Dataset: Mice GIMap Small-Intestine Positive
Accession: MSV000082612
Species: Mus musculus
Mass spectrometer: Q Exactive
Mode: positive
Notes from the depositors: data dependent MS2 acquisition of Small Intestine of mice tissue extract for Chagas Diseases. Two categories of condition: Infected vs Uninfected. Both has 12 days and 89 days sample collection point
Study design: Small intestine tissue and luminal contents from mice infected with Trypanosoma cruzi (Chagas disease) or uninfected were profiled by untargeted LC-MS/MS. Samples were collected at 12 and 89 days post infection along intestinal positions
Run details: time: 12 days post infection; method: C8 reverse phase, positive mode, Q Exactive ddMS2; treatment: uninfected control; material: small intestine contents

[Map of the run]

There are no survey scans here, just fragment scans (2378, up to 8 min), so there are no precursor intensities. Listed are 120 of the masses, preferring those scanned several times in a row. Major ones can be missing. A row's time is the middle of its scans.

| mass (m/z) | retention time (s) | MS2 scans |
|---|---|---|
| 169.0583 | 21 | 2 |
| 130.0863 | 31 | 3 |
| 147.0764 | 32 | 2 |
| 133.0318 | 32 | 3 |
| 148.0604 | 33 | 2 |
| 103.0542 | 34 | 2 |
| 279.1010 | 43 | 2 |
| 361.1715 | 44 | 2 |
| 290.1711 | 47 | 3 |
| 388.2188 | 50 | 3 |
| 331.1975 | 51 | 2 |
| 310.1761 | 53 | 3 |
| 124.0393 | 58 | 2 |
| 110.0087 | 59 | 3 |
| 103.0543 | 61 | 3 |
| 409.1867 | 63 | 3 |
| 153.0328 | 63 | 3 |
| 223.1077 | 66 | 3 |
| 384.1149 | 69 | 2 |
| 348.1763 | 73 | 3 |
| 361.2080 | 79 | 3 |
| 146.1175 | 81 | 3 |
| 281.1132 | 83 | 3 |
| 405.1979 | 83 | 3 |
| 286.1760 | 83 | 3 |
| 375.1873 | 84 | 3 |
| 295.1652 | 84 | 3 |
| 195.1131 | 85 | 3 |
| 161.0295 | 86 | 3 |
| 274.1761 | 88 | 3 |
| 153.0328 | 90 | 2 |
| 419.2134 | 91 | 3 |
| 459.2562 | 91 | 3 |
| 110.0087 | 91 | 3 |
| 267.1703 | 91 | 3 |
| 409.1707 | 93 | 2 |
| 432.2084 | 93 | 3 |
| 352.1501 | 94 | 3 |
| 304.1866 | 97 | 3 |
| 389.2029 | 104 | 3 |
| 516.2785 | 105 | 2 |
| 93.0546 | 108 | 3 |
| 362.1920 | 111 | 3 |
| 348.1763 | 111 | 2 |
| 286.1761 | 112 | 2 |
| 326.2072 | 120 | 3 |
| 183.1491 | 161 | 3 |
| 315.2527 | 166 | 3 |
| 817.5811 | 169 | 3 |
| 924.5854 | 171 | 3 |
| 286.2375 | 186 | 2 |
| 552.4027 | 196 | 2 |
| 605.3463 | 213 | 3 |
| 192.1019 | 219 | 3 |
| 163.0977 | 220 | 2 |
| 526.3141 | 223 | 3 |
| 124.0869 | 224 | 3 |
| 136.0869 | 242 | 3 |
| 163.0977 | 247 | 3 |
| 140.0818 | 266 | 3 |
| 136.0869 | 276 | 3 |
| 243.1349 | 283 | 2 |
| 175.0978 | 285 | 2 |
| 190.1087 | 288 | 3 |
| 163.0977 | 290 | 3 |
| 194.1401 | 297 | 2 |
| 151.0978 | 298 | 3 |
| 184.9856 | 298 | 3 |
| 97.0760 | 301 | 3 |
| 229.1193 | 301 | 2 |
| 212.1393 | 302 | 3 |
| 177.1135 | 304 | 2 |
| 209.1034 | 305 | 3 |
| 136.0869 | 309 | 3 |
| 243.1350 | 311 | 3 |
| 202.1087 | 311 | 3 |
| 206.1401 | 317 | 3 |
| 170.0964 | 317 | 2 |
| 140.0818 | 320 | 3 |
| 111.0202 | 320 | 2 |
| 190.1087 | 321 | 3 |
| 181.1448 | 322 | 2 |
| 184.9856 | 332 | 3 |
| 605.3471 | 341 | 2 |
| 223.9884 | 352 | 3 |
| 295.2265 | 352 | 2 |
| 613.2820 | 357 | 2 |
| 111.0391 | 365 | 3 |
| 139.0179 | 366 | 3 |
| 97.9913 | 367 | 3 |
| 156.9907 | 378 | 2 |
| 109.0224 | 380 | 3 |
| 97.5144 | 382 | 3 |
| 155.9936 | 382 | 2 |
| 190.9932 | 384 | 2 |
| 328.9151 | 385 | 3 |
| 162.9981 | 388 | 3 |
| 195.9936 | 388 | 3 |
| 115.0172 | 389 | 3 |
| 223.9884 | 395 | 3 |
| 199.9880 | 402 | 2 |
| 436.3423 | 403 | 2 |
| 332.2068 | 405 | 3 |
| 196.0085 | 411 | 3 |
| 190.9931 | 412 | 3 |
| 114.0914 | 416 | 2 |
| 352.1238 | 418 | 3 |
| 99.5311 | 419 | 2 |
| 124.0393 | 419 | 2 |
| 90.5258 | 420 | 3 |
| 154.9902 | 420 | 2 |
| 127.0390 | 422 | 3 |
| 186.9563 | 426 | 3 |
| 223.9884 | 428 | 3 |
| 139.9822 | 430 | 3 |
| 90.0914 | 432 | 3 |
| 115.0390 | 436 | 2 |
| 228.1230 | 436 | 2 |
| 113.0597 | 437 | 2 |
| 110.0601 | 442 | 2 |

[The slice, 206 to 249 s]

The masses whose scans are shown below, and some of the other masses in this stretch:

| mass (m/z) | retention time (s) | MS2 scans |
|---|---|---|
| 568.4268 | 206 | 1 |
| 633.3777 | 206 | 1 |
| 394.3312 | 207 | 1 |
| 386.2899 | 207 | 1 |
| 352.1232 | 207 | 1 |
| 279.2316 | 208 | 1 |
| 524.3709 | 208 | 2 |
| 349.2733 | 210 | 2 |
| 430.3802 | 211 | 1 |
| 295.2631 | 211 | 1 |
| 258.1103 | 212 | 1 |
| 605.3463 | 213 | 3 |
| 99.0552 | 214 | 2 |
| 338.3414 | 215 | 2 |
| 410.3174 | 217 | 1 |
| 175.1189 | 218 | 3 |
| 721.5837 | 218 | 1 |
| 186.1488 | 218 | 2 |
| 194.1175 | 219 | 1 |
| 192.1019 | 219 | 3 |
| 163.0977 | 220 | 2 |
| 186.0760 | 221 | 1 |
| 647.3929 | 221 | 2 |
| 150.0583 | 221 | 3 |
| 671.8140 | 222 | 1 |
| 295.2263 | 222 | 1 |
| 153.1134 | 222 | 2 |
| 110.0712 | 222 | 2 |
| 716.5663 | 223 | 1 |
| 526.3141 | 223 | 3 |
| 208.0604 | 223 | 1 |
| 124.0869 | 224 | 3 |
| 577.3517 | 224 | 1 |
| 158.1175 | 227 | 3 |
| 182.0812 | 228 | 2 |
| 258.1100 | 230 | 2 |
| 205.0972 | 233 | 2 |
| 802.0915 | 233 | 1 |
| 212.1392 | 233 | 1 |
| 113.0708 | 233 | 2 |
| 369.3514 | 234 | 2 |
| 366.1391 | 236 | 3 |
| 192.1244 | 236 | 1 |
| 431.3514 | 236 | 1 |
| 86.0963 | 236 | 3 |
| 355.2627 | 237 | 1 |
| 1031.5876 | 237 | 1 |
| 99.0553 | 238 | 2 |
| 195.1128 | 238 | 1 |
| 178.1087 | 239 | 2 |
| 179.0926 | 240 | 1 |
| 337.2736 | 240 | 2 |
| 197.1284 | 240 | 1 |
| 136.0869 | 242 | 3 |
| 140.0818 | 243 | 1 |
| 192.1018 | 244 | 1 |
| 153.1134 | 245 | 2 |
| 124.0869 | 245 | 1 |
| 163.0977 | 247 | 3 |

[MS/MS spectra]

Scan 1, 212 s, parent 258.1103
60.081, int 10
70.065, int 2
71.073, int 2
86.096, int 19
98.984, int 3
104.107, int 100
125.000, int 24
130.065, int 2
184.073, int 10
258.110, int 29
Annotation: The ion is C8H21NO6P+. (p = 1.00).
Assigned peaks:
  60.081: C3H10N+
  86.096: C5H12N+
  104.107: C5H14NO+
  125.000: C2H6O4P+
  184.073: C5H15NO4P+ (loss of C3H6O2)
  258.110: C8H21NO6P+ precursor

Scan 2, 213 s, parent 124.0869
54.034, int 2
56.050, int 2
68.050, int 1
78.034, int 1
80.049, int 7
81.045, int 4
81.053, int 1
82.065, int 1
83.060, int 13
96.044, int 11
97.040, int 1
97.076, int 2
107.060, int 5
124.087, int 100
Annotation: The ion is C6H10N3+. (p = 1.00).
Assigned peaks:
  54.034: C3H4N+ (loss of C3H6N2)
  56.050: C3H6N+ (loss of C3H4N2)
  68.050: C4H6N+ (loss of C2H4N2)
  78.034: C5H4N+ (loss of CH6N2)
  80.049: C5H6N+ (loss of CH4N2)
  81.045: C4H5N2+ (loss of C2H5N)
  82.065: C5H8N+ (loss of CH2N2)
  83.060: C4H7N2+ (loss of C2H3N)
  97.076: C5H9N2+ (loss of HCN)
  107.060: C6H7N2+ (loss of NH3)
  124.087: C6H10N3+ precursor

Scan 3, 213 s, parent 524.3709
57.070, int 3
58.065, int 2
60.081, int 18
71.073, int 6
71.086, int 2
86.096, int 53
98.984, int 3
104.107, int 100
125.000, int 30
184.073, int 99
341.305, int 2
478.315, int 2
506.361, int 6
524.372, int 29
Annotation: LPC 18:0, C26H54NO7P, [M+H]+; lysophosphatidylcholine by its class-specific fragments.
Assigned peaks:
  60.081: C3H10N+
  86.096: C5H12N+
  104.107: C5H14NO+
  125.000: C2H6O4P+
  184.073: C5H15NO4P+
  506.361: C26H53NO6P+ (loss of H2O)
  524.372: C26H55NO7P+ precursor

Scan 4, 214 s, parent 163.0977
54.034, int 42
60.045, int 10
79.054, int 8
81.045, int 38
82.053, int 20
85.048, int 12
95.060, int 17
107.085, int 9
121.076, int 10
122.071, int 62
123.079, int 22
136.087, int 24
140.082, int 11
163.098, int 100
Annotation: The ion is C8H11N4+. (p = 1.00).
Assigned peaks:
  54.034: C3H4N+
  79.054: C6H7+ (loss of C2H4N4)
  81.045: C4H5N2+ (loss of C4H6N2)
  95.060: C5H7N2+ (loss of C3H4N2)
  121.076: C7H9N2+ (loss of CH2N2)
  122.071: C6H8N3+ (loss of C2H3N)
  123.079: C6H9N3+•
  136.087: C7H10N3+ (loss of HCN)
  163.098: C8H11N4+ precursor

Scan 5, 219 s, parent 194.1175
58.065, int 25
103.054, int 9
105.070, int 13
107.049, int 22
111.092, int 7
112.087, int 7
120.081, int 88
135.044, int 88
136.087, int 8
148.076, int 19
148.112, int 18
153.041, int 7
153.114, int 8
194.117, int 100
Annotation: The ion is C11H16NO2+. (p = 1.00).
Assigned peaks:
  58.065: C3H8N+
  103.054: C8H7+ (loss of C3H9NO2)
  105.070: C8H9+ (loss of C3H7NO2)
  107.049: C7H7O+ (loss of C4H9NO)
  120.081: C8H10N+ (loss of C3H6O2)
  135.044: C8H7O2+ (loss of C3H9N)
  148.076: C9H10NO+ (loss of C2H6O)
  148.112: C10H14N+ (loss of CH2O2)
  194.117: C11H16NO2+ precursor

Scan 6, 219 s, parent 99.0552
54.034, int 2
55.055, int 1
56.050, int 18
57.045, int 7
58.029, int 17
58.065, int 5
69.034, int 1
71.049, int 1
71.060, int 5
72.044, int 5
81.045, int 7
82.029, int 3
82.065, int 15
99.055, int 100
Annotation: The ion is C4H7N2O+. (p = 1.00).
Assigned peaks:
  54.034: C3H4N+ (loss of CH3NO)
  56.050: C3H6N+ (loss of HNCO)
  57.045: C2H5N2+ (loss of C2H2O)
  58.029: C2H4NO+ (loss of C2H3N)
  71.060: C3H7N2+ (loss of CO)
  72.044: C3H6NO+ (loss of HCN)
  81.045: C4H5N2+ (loss of H2O)
  82.029: C4H4NO+ (loss of NH3)
  99.055: C4H7N2O+ precursor

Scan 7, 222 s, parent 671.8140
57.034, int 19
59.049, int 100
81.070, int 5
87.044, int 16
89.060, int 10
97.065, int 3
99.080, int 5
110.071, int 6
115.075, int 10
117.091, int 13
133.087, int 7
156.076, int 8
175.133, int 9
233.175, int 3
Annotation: Small ions: 156.076 C6H10N3O2+, 117.091 C6H13O2+, 115.075 C6H11O2+, 110.071 C5H8N3+, 89.060 C4H9O2+, 87.044 C4H7O2+, 59.049 C3H7O+, 57.034 C3H5O+.

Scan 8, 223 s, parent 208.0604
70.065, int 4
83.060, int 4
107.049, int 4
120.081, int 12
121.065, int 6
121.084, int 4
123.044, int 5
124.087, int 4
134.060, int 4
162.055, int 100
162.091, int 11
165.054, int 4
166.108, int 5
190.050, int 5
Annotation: The ion is C10H10NO4+. (p = 0.99).
Assigned peaks:
  120.081: C8H10N+ (loss of C2O4)
  121.065: C8H9O+ (loss of C2HNO3)
  123.044: C7H7O2+ (loss of C3H3NO2)
  134.060: C8H8NO+ (loss of C2H2O3)
  162.055: C9H8NO2+ (loss of CH2O2)
  190.050: C10H8NO3+ (loss of H2O)

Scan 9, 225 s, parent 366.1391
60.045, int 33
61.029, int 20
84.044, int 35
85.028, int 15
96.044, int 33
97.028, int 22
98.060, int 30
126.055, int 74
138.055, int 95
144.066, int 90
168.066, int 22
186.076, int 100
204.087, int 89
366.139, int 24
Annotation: The ion is C14H24NO10+. (p = 1.00). Likely class: Organooxygen compounds.
Assigned peaks:
  60.045: C2H6NO+
  61.029: C2H5O2+
  84.044: C4H6NO+
  85.028: C4H5O2+
  96.044: C5H6NO+
  97.028: C5H5O2+
  98.060: C5H8NO+
  126.055: C6H8NO2+
  138.055: C7H8NO2+
  144.066: C6H10NO3+
  168.066: C8H10NO3+
  186.076: C8H12NO4+
  204.087: C8H14NO5+
  366.139: C14H24NO10+ precursor

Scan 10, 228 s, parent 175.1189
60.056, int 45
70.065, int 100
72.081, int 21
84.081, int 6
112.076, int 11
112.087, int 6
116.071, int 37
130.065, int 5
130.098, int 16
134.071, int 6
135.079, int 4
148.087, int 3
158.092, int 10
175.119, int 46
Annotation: [M+H]+, C6H14N4O2, N=C(N)NCCCC(N)C(=O)O, Arginine [level 2].
Assigned peaks:
  70.065: C4H8N+
  72.081: C4H10N+
  112.087: C5H10N3+ (loss of CH5NO2)
  116.071: C5H10NO2+ (*CCCC(N)C(=O)O)
  130.098: C5H12N3O+ (loss of CH3NO)
  158.092: C6H12N3O2+ (loss of NH3)
  175.119: C6H15N4O2+ precursor

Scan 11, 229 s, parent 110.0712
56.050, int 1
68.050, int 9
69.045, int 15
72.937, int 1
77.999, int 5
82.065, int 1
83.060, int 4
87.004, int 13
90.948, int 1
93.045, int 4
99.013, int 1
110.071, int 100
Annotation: The ion is C5H8N3+. (p = 1.00).
Assigned peaks:
  56.050: C3H6N+ (loss of C2H2N2)
  68.050: C4H6N+ (loss of CH2N2)
  69.045: C3H5N2+ (loss of C2H3N)
  83.060: C4H7N2+ (loss of HCN)
  93.045: C5H5N2+ (loss of NH3)
  110.071: C5H8N3+ precursor

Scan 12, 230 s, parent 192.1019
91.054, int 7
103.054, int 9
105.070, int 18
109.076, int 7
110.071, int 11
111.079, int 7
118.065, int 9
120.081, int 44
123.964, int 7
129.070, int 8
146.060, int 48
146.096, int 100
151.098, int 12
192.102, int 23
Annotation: The ion is C11H14NO2+. (p = 1.00).
Assigned peaks:
  91.054: C7H7+
  103.054: C8H7+ (loss of C3H7NO2)
  105.070: C8H9+ (loss of C3H5NO2)
  118.065: C8H8N+ (loss of C3H6O2)
  120.081: C8H10N+ (loss of C3H4O2)
  129.070: C10H9+ (loss of CH5NO2)
  146.060: C9H8NO+ (loss of C2H6O)
  146.096: C10H12N+ (loss of CH2O2)
  192.102: C11H14NO2+ precursor

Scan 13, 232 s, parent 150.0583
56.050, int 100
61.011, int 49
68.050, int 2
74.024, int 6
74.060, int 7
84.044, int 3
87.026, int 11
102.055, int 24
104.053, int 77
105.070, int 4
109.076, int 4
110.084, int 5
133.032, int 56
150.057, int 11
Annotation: [M+H]+, C5H11NO2S, CSCCC(N)C(=O)O, Methionine [level 2].
Assigned peaks:
  56.050: C3H6N+ (loss of C2H6O2S)
  61.011: C2H5S+ (loss of C3H7NO2)
  74.024: C2H4NO2+ (loss of C3H8S)
  74.060: C3H8NO+ (loss of C2H4OS)
  84.044: C4H6NO+
  87.026: C4H7S+ (loss of CH5NO2)
  102.055: C4H8NO2+ (loss of CH4S)
  104.053: C4H10NS+ (loss of CH2O2)
  133.032: C5H9O2S+ (loss of NH3)
  150.057: C5H12NO2S+ precursor

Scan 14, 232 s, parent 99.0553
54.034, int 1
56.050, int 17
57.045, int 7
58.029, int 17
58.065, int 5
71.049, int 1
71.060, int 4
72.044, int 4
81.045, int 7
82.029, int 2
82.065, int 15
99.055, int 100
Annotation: The ion is C4H7N2O+. (p = 1.00).
Assigned peaks:
  54.034: C3H4N+ (loss of CH3NO)
  56.050: C3H6N+ (loss of HNCO)
  57.045: C2H5N2+ (loss of C2H2O)
  58.029: C2H4NO+ (loss of C2H3N)
  71.060: C3H7N2+ (loss of CO)
  72.044: C3H6NO+ (loss of HCN)
  81.045: C4H5N2+ (loss of H2O)
  82.029: C4H4NO+ (loss of NH3)
  99.055: C4H7N2O+ precursor

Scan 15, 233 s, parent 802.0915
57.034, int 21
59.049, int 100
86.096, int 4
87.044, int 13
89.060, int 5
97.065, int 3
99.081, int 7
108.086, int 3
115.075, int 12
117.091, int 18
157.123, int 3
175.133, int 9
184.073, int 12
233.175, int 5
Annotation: Small ions: 117.091 C6H13O2+, 115.075 C6H11O2+, 99.081 C6H11O+, 89.060 C4H9O2+, 87.044 C4H7O2+, 59.049 C3H7O+, 57.034 C3H5O+.

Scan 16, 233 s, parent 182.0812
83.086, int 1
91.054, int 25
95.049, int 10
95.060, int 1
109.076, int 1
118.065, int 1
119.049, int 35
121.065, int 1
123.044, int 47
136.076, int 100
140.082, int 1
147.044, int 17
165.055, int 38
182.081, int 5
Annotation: The ion is C9H12NO3+. (p = 1.00).
Assigned peaks:
  91.054: C7H7+ (loss of C2H5NO3)
  95.049: C6H7O+ (loss of C3H5NO2)
  119.049: C8H7O+ (loss of CH5NO2)
  123.044: C7H7O2+ (loss of C2H5NO)
  136.076: C8H10NO+ (loss of CH2O2)
  147.044: C9H7O2+ (loss of H2O + NH3)
  165.055: C9H9O3+ (loss of NH3)
  182.081: C9H12NO3+ precursor

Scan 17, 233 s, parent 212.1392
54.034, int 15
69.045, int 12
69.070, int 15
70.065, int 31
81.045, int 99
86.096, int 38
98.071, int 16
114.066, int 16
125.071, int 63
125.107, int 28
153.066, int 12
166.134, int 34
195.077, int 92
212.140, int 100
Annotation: Ion C10H18N3O2+, likely [M+H]+ of C10H17N3O2; structure open. (p = 0.94).
Assigned peaks:
  54.034: C3H4N+
  69.045: C3H5N2+
  69.070: C5H9+
  70.065: C4H8N+
  81.045: C4H5N2+
  86.096: C5H12N+
  98.071: C4H8N3+
  114.066: C4H8N3O+ (loss of C6H10O)
  125.071: C6H9N2O+ (loss of C4H9NO)
  125.107: C7H13N2+ (loss of C3H5NO2)
  153.066: C7H9N2O2+ (loss of C3H9N)
  166.134: C9H16N3+ (loss of CH2O2)
  212.140: C10H18N3O2+ precursor

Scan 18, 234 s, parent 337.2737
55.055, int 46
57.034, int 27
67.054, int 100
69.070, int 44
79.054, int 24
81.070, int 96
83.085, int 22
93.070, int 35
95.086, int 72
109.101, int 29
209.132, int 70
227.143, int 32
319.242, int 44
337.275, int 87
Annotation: The ion is C21H37O3+. (p = 0.92).
Assigned peaks:
  55.055: C4H7+
  57.034: C3H5O+
  67.054: C5H7+
  69.070: C5H9+
  79.054: C6H7+
  81.070: C6H9+
  83.085: C6H11+
  93.070: C7H9+
  95.086: C7H11+
  109.101: C8H13+
  337.275: C21H37O3+ precursor

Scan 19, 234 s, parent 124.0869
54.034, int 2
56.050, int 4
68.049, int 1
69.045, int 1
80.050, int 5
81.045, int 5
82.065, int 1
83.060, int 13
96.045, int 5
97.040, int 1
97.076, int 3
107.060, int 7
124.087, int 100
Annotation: Level 3: related to the [M+H]+ ion of 5-methylcytosine, Cc1cnc(=O)[nH]c1N, with +CH2 -O (-1.9793 Da). 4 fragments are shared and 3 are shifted. That gives C6H9N3 ([M+H]+). The formula is firmer than the structure.
Assigned peaks:
  54.034: C3H4N+ (loss of C3H6N2)
  56.050: C3H6N+ (loss of C3H4N2)
  69.045: C3H5N2+ (loss of C3H5N)
  80.050: C5H6N+ (loss of CH4N2)
  81.045: C4H5N2+ (loss of C2H5N)
  83.060: C4H7N2+ (loss of C2H3N)
  107.060: C6H7N2+ (loss of NH3)
  124.087: C6H10N3+ precursor

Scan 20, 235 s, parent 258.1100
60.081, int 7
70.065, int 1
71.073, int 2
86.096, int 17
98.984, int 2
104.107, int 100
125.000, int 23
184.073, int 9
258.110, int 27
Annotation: The ion is C8H21NO6P+. (p = 1.00).
Assigned peaks:
  60.081: C3H10N+
  86.096: C5H12N+
  104.107: C5H14NO+
  125.000: C2H6O4P+
  184.073: C5H15NO4P+ (loss of C3H6O2)
  258.110: C8H21NO6P+ precursor

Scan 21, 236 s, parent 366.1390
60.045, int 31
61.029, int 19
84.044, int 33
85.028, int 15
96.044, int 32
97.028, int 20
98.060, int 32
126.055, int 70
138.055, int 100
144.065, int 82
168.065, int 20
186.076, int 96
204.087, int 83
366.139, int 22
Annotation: The ion is C14H24NO10+. (p = 1.00).
Assigned peaks:
  60.045: C2H6NO+
  61.029: C2H5O2+
  84.044: C4H6NO+
  85.028: C4H5O2+
  96.044: C5H6NO+
  97.028: C5H5O2+
  98.060: C5H8NO+
  126.055: C6H8NO2+
  138.055: C7H8NO2+
  144.065: C6H10NO3+
  168.065: C8H10NO3+
  186.076: C8H12NO4+
  204.087: C8H14NO5+
  366.139: C14H24NO10+ precursor

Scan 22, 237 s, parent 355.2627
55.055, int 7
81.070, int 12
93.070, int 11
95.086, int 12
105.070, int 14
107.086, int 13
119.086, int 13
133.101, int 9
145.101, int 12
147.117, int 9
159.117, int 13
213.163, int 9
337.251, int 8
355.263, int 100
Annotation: The ion is C24H35O2+. (p = 1.00). Likely class: Steroids and steroid derivatives.
Assigned peaks:
  55.055: C4H7+
  81.070: C6H9+
  93.070: C7H9+
  95.086: C7H11+
  105.070: C8H9+
  107.086: C8H11+
  119.086: C9H11+
  133.101: C10H13+
  145.101: C11H13+
  147.117: C11H15+
  159.117: C12H15+
  213.163: C16H21+
  337.251: C24H33O+ (loss of H2O)
  355.263: C24H35O2+ precursor

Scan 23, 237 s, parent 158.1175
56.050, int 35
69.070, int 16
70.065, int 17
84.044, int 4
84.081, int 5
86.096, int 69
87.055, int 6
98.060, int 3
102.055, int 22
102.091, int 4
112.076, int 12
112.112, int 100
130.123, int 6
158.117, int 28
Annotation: Ion C8H16NO2+, likely [M+H]+ of C8H15NO2; structure open. (p = 0.88).
Possible structures for C8H15NO2 [M+H]+ (probability):
  2-(ethenylamino)-4-methylpentanoic acid, C=CNC(CC(C)C)C(=O)O 0.13
  2-methyl-4-(2-methylpropyl)-1,3-oxazolidin-5-one, CC(C)CC1NC(C)OC1=O 0.04
  other 0.83
Assigned peaks:
  56.050: C3H6N+
  69.070: C5H9+ (loss of C3H7NO2)
  70.065: C4H8N+ (loss of C4H8O2)
  84.081: C5H10N+ (loss of C3H6O2)
  86.096: C5H12N+ (loss of C3H4O2)
  102.055: C4H8NO2+ (loss of C4H8)
  102.091: C5H12NO+ (loss of C3H4O)
  112.076: C6H10NO+ (loss of C2H6O)
  112.112: C7H14N+ (loss of CH2O2)
  130.123: C7H16NO+ (loss of CO)
  158.117: C8H16NO2+ precursor

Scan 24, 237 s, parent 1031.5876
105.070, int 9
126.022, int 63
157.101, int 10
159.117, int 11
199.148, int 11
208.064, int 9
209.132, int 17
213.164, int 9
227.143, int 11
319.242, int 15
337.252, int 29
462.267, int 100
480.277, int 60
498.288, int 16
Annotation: The ion is C52H91N2O14S2+. (p = 1.00).
Assigned peaks:
  105.070: C8H9+
  126.022: C2H8NO3S+
  157.101: C12H13+
  159.117: C12H15+
  199.148: C15H19+
  208.064: C7H14NO4S+
  213.164: C16H21+
  227.143: C16H19O+
  462.267: C26H40NO4S+
  480.277: C26H42NO5S+
  498.288: C26H44NO6S+

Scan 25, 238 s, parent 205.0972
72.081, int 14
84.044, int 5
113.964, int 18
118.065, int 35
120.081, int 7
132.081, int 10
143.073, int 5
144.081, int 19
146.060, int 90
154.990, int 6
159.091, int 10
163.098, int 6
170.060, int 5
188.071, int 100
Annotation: Neutral formula C11H12N2O2 ([M+H]+); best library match Tryptophan, SMILES OC(=O)C(N)Cc1c[nH]c2ccccc12.
Assigned peaks:
  118.065: C8H8N+ (*c1c[nH]c2ccccc12)
  132.081: C9H10N+ (*Cc1c[nH]c2ccccc12)
  144.081: C10H10N+ (loss of CH3NO2)
  146.060: C9H8NO+ (loss of C2H5NO)
  159.091: C10H11N2+ tryptophan immonium
  170.060: C11H8NO+ (loss of H2O + NH3)
  188.071: C11H10NO2+ (loss of NH3)

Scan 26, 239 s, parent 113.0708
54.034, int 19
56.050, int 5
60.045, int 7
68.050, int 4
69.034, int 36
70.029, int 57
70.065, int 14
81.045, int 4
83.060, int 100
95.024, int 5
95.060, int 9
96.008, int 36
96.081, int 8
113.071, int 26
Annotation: Ion C5H9N2O+, likely [M+H]+ of C5H8N2O; structure open. (p = 0.72).
Possible structures for C5H8N2O [M+H]+ (probability):
  2H-pyrimidin-1-ylmethanol, OCN1C=CC=NC1 0.13
  other 0.87
Assigned peaks:
  54.034: C3H4N+ (loss of C2H5NO)
  56.050: C3H6N+ (loss of C2H3NO)
  60.045: C2H6NO+ (loss of C3H3N)
  68.050: C4H6N+ (loss of CH3NO)
  69.034: C4H5O+ (loss of CH4N2)
  70.029: C3H4NO+ (loss of C2H5N)
  70.065: C4H8N+ (loss of HNCO)
  81.045: C4H5N2+ (loss of CH4O)
  83.060: C4H7N2+ (loss of CH2O)
  95.060: C5H7N2+ (loss of H2O)
  113.071: C5H9N2O+ precursor

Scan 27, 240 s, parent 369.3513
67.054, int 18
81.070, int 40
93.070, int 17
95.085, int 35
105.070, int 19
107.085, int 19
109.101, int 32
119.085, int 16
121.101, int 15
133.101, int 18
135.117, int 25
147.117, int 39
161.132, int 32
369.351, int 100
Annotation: The ion is C27H45+. (p = 1.00).
Assigned peaks:
  67.054: C5H7+
  81.070: C6H9+
  93.070: C7H9+
  95.085: C7H11+
  105.070: C8H9+
  107.085: C8H11+
  109.101: C8H13+
  119.085: C9H11+
  121.101: C9H13+
  133.101: C10H13+
  135.117: C10H15+
  147.117: C11H15+
  161.132: C12H17+
  369.351: C27H45+ precursor

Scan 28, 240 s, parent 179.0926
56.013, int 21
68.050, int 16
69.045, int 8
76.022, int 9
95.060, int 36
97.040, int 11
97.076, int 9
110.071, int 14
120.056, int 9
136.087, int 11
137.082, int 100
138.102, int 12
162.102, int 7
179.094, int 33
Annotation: The ion is C8H11N4O+. (p = 0.98).
Assigned peaks:
  56.013: C2H2NO+
  68.050: C4H6N+
  69.045: C3H5N2+
  95.060: C5H7N2+ (loss of C3H4N2O)
  97.040: C4H5N2O+ (loss of C4H6N2)
  97.076: C5H9N2+ (loss of C3H2N2O)
  110.071: C5H8N3+ (loss of C3H3NO)
  120.056: C6H6N3+ (loss of C2H5NO)
  136.087: C7H10N3+ (loss of HNCO)
  137.082: C6H9N4+ (loss of C2H2O)
  179.094: C8H11N4O+ precursor

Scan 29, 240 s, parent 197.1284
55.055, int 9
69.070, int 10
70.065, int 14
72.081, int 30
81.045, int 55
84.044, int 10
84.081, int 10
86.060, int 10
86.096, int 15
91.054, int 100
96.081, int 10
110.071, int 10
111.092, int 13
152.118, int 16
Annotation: The ion is C10H17N2O2+. (p = 0.95).
Assigned peaks:
  55.055: C4H7+
  69.070: C5H9+
  70.065: C4H8N+
  72.081: C4H10N+
  81.045: C4H5N2+
  84.044: C4H6NO+
  84.081: C5H10N+
  86.060: C4H8NO+
  86.096: C5H12N+
  91.054: C7H7+
  96.081: C6H10N+
  111.092: C6H11N2+ (loss of C4H6O2)

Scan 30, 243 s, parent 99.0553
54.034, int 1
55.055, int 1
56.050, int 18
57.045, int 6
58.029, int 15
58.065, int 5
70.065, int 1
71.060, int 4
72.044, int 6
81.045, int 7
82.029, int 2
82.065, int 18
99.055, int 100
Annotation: The ion is C4H7N2O+. (p = 1.00).
Assigned peaks:
  54.034: C3H4N+ (loss of CH3NO)
  56.050: C3H6N+ (loss of HNCO)
  57.045: C2H5N2+ (loss of C2H2O)
  58.029: C2H4NO+ (loss of C2H3N)
  71.060: C3H7N2+ (loss of CO)
  72.044: C3H6NO+ (loss of HCN)
  81.045: C4H5N2+ (loss of H2O)
  82.029: C4H4NO+ (loss of NH3)
  99.055: C4H7N2O+ precursor

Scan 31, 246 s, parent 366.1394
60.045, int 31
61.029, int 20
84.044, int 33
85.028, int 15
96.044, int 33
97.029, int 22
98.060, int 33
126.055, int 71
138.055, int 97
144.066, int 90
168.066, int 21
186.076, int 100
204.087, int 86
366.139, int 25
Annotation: The ion is C14H24NO10+. (p = 1.00). Likely class: Organooxygen compounds.
Assigned peaks:
  60.045: C2H6NO+
  61.029: C2H5O2+
  84.044: C4H6NO+
  85.028: C4H5O2+
  96.044: C5H6NO+
  97.029: C5H5O2+
  98.060: C5H8NO+
  126.055: C6H8NO2+
  138.055: C7H8NO2+
  144.066: C6H10NO3+
  168.066: C8H10NO3+
  186.076: C8H12NO4+
  204.087: C8H14NO5+
  366.139: C14H24NO10+ precursor

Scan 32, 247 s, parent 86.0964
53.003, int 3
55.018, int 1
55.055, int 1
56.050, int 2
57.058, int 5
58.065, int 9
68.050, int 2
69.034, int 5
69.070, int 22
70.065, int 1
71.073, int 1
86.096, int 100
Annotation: The ion is C5H12N+. (p = 1.00).
Assigned peaks:
  56.050: C3H6N+ (loss of C2H6)
  58.065: C3H8N+ (loss of C2H4)
  69.070: C5H9+ (loss of NH3)
  86.096: C5H12N+ precursor

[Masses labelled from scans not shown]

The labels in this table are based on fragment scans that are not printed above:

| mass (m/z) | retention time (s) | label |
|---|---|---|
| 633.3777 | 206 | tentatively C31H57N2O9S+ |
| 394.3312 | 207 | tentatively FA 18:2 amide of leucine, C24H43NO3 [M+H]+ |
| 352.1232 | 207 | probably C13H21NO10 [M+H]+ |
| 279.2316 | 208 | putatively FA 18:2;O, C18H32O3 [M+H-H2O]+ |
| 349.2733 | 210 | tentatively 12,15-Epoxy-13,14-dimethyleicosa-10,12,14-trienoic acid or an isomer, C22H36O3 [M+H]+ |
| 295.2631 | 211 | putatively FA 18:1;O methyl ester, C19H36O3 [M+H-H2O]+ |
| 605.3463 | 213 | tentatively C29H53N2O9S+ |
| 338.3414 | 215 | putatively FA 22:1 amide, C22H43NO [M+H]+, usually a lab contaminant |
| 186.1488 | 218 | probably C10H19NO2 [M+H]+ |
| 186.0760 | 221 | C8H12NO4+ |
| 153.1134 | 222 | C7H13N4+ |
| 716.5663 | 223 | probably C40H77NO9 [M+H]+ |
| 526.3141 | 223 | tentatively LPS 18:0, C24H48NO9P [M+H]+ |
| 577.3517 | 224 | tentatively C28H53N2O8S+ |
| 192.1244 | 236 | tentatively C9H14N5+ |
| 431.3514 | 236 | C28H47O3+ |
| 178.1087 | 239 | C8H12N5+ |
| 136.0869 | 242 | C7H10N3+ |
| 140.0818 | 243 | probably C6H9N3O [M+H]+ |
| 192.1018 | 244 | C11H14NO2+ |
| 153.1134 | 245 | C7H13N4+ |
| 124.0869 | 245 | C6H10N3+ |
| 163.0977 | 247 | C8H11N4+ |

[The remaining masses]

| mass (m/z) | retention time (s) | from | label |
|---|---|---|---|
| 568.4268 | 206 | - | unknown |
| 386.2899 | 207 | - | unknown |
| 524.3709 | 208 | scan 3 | LPC 18:0, C26H54NO7P [M+H]+ |
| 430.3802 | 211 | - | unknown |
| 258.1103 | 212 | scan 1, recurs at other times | C8H21NO6P+ (perhaps background, or a peak's tail) |
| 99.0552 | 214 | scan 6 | C4H7N2O+ |
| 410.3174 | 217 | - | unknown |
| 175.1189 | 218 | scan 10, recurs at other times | putatively Arginine, C6H14N4O2 [M+H]+ (perhaps background, or a peak's tail) |
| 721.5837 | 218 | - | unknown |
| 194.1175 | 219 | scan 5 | C11H16NO2+ |
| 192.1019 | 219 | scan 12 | C11H14NO2+ |
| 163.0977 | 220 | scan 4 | C8H11N4+ |
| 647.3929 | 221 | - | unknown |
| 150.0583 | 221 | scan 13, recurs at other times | putatively Methionine, C5H11NO2S [M+H]+ (perhaps background, or a peak's tail) |
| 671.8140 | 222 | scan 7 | unknown |
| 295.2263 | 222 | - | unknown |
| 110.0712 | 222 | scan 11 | C5H8N3+ |
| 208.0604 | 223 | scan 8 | C10H10NO4+ |
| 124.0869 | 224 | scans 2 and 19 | probably C6H9N3 [M+H]+ |
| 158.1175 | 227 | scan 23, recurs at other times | probably C8H15NO2 [M+H]+ (perhaps background, or a peak's tail) |
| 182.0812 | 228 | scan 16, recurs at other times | C9H12NO3+ (perhaps background, or a peak's tail) |
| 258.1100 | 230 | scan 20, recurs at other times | C8H21NO6P+ (perhaps background, or a peak's tail) |
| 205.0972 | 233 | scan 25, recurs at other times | putatively Tryptophan, C11H12N2O2 [M+H]+ (perhaps background, or a peak's tail) |
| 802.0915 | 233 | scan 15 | unknown |
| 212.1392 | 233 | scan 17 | probably C10H17N3O2 [M+H]+ |
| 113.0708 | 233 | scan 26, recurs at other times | probably C5H8N2O [M+H]+ (perhaps background, or a peak's tail) |
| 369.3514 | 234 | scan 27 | C27H45+ |
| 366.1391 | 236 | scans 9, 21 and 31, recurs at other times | C14H24NO10+ (perhaps background, or a peak's tail) |
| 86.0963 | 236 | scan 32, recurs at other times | C5H12N+ (perhaps background, or a peak's tail) |
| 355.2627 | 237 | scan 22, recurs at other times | C24H35O2+ (perhaps background, or a peak's tail) |
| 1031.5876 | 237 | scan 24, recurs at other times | C52H91N2O14S2+ (perhaps background, or a peak's tail) |
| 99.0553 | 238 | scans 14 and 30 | C4H7N2O+ |
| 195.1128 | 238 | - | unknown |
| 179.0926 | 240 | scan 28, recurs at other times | C8H11N4O+ (perhaps background, or a peak's tail) |
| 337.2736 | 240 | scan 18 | C21H37O3+ |
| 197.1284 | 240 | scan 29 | C10H17N2O2+ |